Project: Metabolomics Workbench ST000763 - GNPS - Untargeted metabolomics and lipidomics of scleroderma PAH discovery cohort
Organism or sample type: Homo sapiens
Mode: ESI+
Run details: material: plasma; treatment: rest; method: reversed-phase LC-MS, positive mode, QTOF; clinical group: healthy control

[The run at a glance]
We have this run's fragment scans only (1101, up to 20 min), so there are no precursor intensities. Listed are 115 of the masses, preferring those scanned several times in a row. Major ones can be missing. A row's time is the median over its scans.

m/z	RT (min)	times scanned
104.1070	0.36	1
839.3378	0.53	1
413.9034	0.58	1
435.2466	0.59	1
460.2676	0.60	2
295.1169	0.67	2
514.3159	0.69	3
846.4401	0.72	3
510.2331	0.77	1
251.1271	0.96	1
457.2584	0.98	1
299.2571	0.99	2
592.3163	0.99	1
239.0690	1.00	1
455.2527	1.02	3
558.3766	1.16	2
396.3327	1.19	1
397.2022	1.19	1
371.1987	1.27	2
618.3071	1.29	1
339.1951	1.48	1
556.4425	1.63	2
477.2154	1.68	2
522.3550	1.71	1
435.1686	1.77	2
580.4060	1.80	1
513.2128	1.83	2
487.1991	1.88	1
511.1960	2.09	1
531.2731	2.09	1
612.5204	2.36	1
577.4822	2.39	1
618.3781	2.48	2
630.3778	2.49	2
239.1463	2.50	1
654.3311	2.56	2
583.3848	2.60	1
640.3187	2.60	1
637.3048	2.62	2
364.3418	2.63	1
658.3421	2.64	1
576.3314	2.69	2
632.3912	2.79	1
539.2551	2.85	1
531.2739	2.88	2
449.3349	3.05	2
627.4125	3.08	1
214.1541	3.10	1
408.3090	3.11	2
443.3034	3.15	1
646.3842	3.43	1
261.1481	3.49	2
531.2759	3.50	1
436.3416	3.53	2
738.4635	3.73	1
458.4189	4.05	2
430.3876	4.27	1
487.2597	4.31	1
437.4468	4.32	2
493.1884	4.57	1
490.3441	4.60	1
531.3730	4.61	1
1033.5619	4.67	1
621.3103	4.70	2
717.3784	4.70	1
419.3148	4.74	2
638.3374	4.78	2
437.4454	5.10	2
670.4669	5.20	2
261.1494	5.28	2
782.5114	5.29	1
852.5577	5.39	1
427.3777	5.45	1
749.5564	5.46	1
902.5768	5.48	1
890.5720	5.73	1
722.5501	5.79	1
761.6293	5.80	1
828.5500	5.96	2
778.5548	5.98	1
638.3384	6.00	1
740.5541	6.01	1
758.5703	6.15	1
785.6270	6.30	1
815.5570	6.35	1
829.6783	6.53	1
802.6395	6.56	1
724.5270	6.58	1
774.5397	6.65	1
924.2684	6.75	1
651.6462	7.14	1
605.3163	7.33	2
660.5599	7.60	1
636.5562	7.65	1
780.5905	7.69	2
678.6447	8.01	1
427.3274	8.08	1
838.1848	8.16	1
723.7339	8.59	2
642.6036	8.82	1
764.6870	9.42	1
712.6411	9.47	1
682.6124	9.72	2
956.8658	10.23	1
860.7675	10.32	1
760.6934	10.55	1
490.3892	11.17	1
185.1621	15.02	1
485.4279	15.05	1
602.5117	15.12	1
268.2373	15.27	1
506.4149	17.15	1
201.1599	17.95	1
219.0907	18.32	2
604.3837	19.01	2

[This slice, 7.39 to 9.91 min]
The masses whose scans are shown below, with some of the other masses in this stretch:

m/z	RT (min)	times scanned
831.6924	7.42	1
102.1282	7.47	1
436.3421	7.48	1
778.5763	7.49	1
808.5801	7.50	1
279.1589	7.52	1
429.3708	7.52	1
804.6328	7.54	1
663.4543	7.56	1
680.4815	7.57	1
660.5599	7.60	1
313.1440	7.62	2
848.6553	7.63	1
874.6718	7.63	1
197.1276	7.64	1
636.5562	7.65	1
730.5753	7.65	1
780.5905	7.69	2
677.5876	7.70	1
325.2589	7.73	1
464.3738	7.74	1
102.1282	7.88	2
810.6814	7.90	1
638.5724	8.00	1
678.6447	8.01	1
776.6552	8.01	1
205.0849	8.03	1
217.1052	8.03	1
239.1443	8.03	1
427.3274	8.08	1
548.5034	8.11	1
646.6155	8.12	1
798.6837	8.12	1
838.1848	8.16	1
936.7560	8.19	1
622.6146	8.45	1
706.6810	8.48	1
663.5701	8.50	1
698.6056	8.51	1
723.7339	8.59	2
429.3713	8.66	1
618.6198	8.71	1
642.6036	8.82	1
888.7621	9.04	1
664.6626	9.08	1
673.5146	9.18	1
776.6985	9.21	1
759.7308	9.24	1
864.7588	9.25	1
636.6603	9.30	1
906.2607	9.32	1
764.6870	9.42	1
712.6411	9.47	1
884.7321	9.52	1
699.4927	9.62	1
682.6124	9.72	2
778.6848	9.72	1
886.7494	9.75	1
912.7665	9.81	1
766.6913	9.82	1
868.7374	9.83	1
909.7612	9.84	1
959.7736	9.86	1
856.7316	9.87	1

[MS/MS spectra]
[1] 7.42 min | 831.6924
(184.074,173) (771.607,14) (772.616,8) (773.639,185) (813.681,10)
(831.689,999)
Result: C47H96N2O7P+; most likely C47H95N2O7P as [M+H]+. No structure assigned. A better scan would help confirm this. Estimated probability 0.72.
Peak formulas, by exact mass: m/z 184.074 C5H15NO4P+; m/z 772.616 C44H87NO7P+ (loss of C3H9N); m/z 773.639 C45H90O7P+ (loss of C2H6N2); m/z 813.681 C47H94N2O6P+ (loss of H2O); m/z 831.689 precursor

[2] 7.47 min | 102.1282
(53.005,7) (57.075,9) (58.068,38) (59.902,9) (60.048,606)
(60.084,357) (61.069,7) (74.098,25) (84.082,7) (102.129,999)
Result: Ion formula probably C6H16N+.

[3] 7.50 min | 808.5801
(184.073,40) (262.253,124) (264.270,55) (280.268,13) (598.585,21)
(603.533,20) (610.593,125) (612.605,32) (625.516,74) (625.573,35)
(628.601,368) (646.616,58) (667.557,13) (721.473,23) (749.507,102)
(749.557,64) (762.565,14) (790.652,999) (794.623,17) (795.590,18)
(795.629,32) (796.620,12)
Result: Ion formula probably C44H84NNaO8P+.

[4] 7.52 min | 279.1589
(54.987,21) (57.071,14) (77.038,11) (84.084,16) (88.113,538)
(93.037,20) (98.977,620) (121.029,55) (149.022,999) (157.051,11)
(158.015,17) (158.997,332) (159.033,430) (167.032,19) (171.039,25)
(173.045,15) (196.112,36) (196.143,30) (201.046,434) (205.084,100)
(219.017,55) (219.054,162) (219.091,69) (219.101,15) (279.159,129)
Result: Ion formula probably C16H23O4+. Possibly formed in the source. Some main peaks are unassigned, so the spectrum may be mixed.

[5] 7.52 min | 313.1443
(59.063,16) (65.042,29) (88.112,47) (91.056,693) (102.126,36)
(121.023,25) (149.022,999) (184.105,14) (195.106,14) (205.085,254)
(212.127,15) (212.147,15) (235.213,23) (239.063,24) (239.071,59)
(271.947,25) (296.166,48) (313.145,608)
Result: [M+H]+ of C19H20O4; probably Benzyl butyl phthalate, CCCCOC(=O)c1ccccc1C(=O)OCc1ccccc1 or a near isomer. A better scan would help confirm this. Estimated probability 0.78.
Peak formulas, by exact mass: m/z 149.022 C8H5O3+; m/z 205.085 C12H13O3+; m/z 239.071 C15H11O3+ (loss of C4H10O); m/z 313.145 precursor

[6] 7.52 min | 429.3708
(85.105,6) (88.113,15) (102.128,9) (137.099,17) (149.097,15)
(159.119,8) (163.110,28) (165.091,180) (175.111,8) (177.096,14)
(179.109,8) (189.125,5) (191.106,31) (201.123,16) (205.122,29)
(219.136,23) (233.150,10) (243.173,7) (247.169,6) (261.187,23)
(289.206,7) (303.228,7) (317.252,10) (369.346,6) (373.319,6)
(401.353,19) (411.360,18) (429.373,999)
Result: Ion formula C29H49O2+; adduct and structure open. A better scan would help confirm this. Estimated probability 0.97.
Peak formulas, by exact mass: m/z 149.097 C10H13O+; m/z 165.091 C10H13O2+; m/z 175.111 C12H15O+; m/z 191.106 C12H15O2+; m/z 205.122 C13H17O2+; m/z 411.360 C29H47O+ (loss of H2O); m/z 429.373 precursor
Chance of each structure for C29H48O2 [M+H]+: Cc1c(C)c2c(c(C)c1O)C=CC(C)(CCCC(C)CCCC(C)CCCC(C)C)O2 (0.24); C=C(C)C(CCC(C)CCCC(C)C)CCC1(C)CCc2c(C)c(O)c(C)c(C)c2O1 (0.04); something else (0.72)

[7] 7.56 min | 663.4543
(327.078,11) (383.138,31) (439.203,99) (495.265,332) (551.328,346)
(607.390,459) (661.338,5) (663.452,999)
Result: Level 2: Tris(2,4-di-tert-butylphenyl)phosphate | C42H63O4P | [M+H]+ | CC(C)(C)c1ccc(OP(=O)(Oc2ccc(C(C)(C)C)cc2C(C)(C)C)Oc2ccc(C(C)(C)C)cc2C(C)(C)C)c(C(C)(C)C)c1.
Peak formulas, by exact mass: m/z 383.138 C22H24O4P+; m/z 439.203 C26H32O4P+; m/z 495.265 C30H40O4P+; m/z 551.328 C34H48O4P+; m/z 607.390 C38H56O4P+ (loss of C4H8); m/z 663.452 precursor

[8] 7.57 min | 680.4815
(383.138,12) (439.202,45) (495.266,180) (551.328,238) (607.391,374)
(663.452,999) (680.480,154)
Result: Appears at about the same time as scan 7, and the two masses fit one molecule, C42H63O4P, as [M+H]+ there and [M+NH4]+ here. Likely Tris(2,4-di-tert-butylphenyl)phosphate, CC(C)(C)c1ccc(OP(=O)(Oc2ccc(C(C)(C)C)cc2C(C)(C)C)Oc2ccc(C(C)(C)C)cc2C(C)(C)C)c(C(C)(C)C)c1 (C42H63O4P, [M+NH4]+). Estimated probability 0.73. Likely class: Organic phosphoric acids and derivatives.
Peak formulas, by exact mass: m/z 439.202 C26H32O4P+; m/z 495.266 C30H40O4P+; m/z 551.328 C34H48O4P+; m/z 607.391 C38H56O4P+ (loss of C4H11N); m/z 663.452 C42H64O4P+ (loss of NH3); m/z 680.480 precursor
Chance of each structure for C42H63O4P [M+NH4]+: Tris(2,4-di-tert-butylphenyl)phosphate, CC(C)(C)c1ccc(OP(=O)(Oc2ccc(C(C)(C)C)cc2C(C)(C)C)Oc2ccc(C(C)(C)C)cc2C(C)(C)C)c(C(C)(C)C)c1 (0.73); tris(3,5-ditert-butylphenyl) phosphate, CC(C)(C)c1cc(OP(=O)(Oc2cc(C(C)(C)C)cc(C(C)(C)C)c2)Oc2cc(C(C)(C)C)cc(C(C)(C)C)c2)cc(C(C)(C)C)c1 (0.04); something else (0.23)

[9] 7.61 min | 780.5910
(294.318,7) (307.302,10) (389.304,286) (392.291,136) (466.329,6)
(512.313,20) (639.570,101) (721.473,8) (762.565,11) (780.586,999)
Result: A weak lead: PE O-40:5, C45H82NO7P, [M+H]+. Estimated probability 0.52.
Peak formulas, by exact mass: m/z 389.304 C25H41O3+; m/z 392.291 C20H43NO4P+; m/z 512.313 C27H47NO6P+; m/z 639.570 C43H75O3+; m/z 780.586 precursor

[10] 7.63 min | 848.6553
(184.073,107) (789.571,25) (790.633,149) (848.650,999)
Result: Ion formula probably C50H91NO7P+.

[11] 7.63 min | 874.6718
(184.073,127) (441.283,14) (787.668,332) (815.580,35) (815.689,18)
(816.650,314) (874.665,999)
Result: Ion formula probably C52H93NO7P+.

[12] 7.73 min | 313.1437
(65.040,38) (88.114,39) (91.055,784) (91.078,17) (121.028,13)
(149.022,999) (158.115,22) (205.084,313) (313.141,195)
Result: [M+H]+ of C19H20O4; probably Benzyl butyl phthalate, CCCCOC(=O)c1ccccc1C(=O)OCc1ccccc1 or a near isomer. Estimated probability 0.81.
Peak formulas, by exact mass: m/z 91.055 C7H7+; m/z 149.022 C8H5O3+; m/z 313.141 precursor
Chance of each structure for C19H20O4 [M+H]+: Benzyl butyl phthalate, CCCCOC(=O)c1ccccc1C(=O)OCc1ccccc1 (0.45); something else (0.55)

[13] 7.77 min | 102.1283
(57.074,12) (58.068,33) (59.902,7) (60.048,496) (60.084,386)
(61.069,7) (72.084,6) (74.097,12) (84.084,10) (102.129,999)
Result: Ion formula probably C6H16N+.

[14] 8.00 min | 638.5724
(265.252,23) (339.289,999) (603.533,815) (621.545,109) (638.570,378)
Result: C39H76NO5+; most likely C39H72O5 as [M+NH4]+. No structure assigned. Estimated probability 1.00.
Peak formulas, by exact mass: m/z 339.289 C21H39O3+; m/z 603.533 C39H71O4+ (loss of H2O + NH3); m/z 621.545 C39H73O5+ (loss of NH3); m/z 638.570 precursor

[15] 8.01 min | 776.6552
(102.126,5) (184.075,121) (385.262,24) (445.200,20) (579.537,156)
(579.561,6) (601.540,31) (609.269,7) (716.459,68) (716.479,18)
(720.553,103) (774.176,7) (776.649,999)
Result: Level 3: PC O-36:0 | C44H90NO7P | [M+H]+.
Peak formulas, by exact mass: m/z 579.537 C37H71O4+; m/z 776.649 precursor

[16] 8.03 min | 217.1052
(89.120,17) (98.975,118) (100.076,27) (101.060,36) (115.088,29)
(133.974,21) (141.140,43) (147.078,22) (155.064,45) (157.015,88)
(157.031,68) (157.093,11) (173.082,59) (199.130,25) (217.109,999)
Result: Not annotated.

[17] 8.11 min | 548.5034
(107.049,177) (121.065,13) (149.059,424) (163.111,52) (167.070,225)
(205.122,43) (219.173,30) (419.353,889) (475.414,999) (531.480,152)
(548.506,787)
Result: [M+NH4]+ of C35H62O3; probably Irganox 1076, CCCCCCCCCCCCCCCCCCOC(=O)CCc1cc(C(C)(C)C)c(O)c(C(C)(C)C)c1 or a near isomer. Estimated probability 0.87.
Peak formulas, by exact mass: m/z 107.049 C7H7O+; m/z 149.059 C9H9O2+; m/z 163.111 C11H15O+; m/z 167.070 C9H11O3+; m/z 205.122 C13H17O2+; m/z 419.353 C27H47O3+; m/z 475.414 C31H55O3+ (loss of C4H11N); m/z 531.480 C35H63O3+ (loss of NH3); m/z 548.506 precursor
Chance of each structure for C35H62O3 [M+NH4]+: Irganox 1076, CCCCCCCCCCCCCCCCCCOC(=O)CCc1cc(C(C)(C)C)c(O)c(C(C)(C)C)c1 (0.39); octadecyl 3-(2,3-ditert-butyl-4-hydroxyphenyl)propanoate, CCCCCCCCCCCCCCCCCCOC(=O)CCc1ccc(O)c(C(C)(C)C)c1C(C)(C)C (0.03); something else (0.58)

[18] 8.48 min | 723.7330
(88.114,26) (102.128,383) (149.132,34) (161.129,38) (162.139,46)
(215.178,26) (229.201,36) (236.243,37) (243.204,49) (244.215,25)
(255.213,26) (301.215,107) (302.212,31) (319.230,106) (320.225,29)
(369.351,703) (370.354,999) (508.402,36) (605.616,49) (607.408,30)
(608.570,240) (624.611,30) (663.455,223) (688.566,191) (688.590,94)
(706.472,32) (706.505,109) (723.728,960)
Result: Tentative formulas, best first: C46H95N2O3+ 0.50. If right, neutral C46H94N2O3, [M+H]+. If C46H95N2O3+: assigned ions: 369.351 C27H45+, 102.128 C6H16N+.

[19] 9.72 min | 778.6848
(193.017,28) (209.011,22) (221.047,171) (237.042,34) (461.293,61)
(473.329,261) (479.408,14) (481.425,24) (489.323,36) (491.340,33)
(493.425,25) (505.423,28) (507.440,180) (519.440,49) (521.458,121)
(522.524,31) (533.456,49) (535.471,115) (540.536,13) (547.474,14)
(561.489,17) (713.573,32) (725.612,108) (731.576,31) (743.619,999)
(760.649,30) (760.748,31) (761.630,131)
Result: Ion formula C48H92NO6+; adduct and structure open.

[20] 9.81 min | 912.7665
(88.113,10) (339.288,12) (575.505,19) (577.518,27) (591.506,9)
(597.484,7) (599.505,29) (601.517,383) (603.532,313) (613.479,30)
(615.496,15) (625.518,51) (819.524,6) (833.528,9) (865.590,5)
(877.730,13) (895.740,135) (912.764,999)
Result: Ion formula probably C57H102NO7+.
Peak formulas, by exact mass: m/z 575.505 C37H67O4+; m/z 577.518 C37H69O4+; m/z 599.505 C39H67O4+; m/z 601.517 C39H69O4+; m/z 603.532 C39H71O4+; m/z 613.479 C39H65O5+; m/z 625.518 C41H69O4+; m/z 895.740 C57H99O7+ (loss of NH3); m/z 912.764 precursor

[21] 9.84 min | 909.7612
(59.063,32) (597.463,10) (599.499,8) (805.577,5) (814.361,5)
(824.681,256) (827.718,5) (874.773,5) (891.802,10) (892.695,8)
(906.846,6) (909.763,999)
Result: Ion formula probably C57H101N2O6+. This ion alone may not settle the call. Estimated probability 0.88.
Peak formulas, by exact mass: m/z 597.463 C37H61N2O4+; m/z 824.681 C52H90NO6+ (loss of C5H11N); m/z 909.763 precursor

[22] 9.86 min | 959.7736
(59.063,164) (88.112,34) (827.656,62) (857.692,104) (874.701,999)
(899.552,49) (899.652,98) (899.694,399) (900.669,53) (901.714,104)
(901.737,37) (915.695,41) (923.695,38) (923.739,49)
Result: Ion formula probably C61H103N2O6+. This ion alone may not settle the call. Estimated probability 0.71.
Peak formulas, by exact mass: m/z 827.656 C55H87O5+; m/z 857.692 C59H89N2O2+; m/z 899.694 C58H93NO6+•; m/z 901.714 C58H95NO6+•

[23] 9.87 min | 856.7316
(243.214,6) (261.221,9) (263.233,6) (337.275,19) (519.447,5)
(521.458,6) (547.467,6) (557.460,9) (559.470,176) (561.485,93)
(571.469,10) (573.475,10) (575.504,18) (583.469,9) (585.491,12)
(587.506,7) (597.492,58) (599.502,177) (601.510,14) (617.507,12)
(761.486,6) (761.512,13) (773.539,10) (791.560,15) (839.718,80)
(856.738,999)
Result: Ion formula probably C54H98NO6+.
Peak formulas, by exact mass: m/z 261.221 C18H29O+; m/z 337.275 C21H37O3+; m/z 557.460 C36H61O4+; m/z 559.470 C36H63O4+; m/z 561.485 C36H65O4+; m/z 571.469 C37H63O4+; m/z 575.504 C37H67O4+; m/z 583.469 C38H63O4+; m/z 585.491 C38H65O4+; m/z 597.492 C39H65O4+; m/z 599.502 C39H67O4+; m/z 839.718 C54H95O6+ (loss of NH3); m/z 856.738 precursor

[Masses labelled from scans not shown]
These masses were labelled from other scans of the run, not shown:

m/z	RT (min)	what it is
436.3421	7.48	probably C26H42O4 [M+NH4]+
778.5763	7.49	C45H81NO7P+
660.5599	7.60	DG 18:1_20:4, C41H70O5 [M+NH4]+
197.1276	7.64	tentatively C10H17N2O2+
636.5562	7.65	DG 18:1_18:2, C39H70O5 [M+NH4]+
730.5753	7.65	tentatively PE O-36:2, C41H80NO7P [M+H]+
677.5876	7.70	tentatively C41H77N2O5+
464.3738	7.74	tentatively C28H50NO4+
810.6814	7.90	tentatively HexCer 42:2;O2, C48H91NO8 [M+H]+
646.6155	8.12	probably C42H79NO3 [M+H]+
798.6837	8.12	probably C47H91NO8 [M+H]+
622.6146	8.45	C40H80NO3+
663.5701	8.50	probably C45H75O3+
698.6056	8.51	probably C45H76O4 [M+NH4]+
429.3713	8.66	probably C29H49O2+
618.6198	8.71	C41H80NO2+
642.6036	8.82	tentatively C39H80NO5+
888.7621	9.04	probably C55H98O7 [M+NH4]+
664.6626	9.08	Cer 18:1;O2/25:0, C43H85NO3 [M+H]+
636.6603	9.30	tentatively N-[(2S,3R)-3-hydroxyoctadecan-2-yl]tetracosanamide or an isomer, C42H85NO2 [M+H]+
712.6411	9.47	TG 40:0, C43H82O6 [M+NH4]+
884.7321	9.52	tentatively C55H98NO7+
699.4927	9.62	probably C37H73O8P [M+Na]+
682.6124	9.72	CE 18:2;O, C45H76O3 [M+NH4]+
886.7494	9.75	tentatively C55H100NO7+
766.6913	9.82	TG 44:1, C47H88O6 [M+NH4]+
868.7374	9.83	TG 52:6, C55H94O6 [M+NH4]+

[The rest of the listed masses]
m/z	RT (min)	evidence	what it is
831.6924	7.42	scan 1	probably C47H95N2O7P [M+H]+
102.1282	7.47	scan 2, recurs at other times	tentatively C6H16N+ (perhaps background, or a peak's tail)
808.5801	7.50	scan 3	tentatively C44H84NNaO8P+
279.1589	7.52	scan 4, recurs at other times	tentatively C16H23O4+ (the spectrum may be mixed) (perhaps background, or a peak's tail)
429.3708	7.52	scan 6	probably C29H49O2+
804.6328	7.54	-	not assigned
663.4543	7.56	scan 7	putatively Tris(2,4-di-tert-butylphenyl)phosphate, C42H63O4P [M+H]+, usually a lab contaminant
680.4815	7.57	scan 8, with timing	probably [M+NH4]+ of the molecule that gives 663.4543 (putatively Tris(2,4-di-tert-butylphenyl)phosphate), usually a lab contaminant
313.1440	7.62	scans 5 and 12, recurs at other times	likely Benzyl butyl phthalate or an isomer, C19H20O4 [M+H]+, usually a lab contaminant (perhaps background, or a peak's tail)
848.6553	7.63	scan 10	tentatively C50H91NO7P+
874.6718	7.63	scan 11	tentatively C52H93NO7P+
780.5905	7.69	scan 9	tentatively PE O-40:5, C45H82NO7P [M+H]+
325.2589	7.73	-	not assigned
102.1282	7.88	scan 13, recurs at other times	tentatively C6H16N+ (perhaps background, or a peak's tail)
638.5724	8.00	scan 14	probably C39H72O5 [M+NH4]+
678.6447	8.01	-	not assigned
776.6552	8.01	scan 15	PC O-36:0, C44H90NO7P [M+H]+
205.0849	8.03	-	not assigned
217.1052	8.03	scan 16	not assigned
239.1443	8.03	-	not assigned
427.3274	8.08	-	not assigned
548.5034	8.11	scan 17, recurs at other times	likely Irganox 1076 or an isomer, C35H62O3 [M+NH4]+, usually a lab contaminant (perhaps background, or a peak's tail)
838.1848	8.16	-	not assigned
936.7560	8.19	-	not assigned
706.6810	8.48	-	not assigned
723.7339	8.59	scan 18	not assigned
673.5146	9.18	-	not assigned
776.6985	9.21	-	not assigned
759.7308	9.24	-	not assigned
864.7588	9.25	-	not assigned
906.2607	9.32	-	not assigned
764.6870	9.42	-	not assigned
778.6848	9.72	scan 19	probably C48H92NO6+
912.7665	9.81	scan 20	tentatively C57H102NO7+
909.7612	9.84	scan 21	tentatively C57H101N2O6+
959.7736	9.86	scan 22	tentatively C61H103N2O6+
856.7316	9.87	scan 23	tentatively C54H98NO6+

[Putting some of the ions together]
- At 7.56 min, 2 masses probably come from one molecule, putatively Tris(2,4-di-tert-butylphenyl)phosphate (C42H63O4P), usually a lab contaminant: 663.4543 [M+H]+ and 680.4815 [M+NH4]+.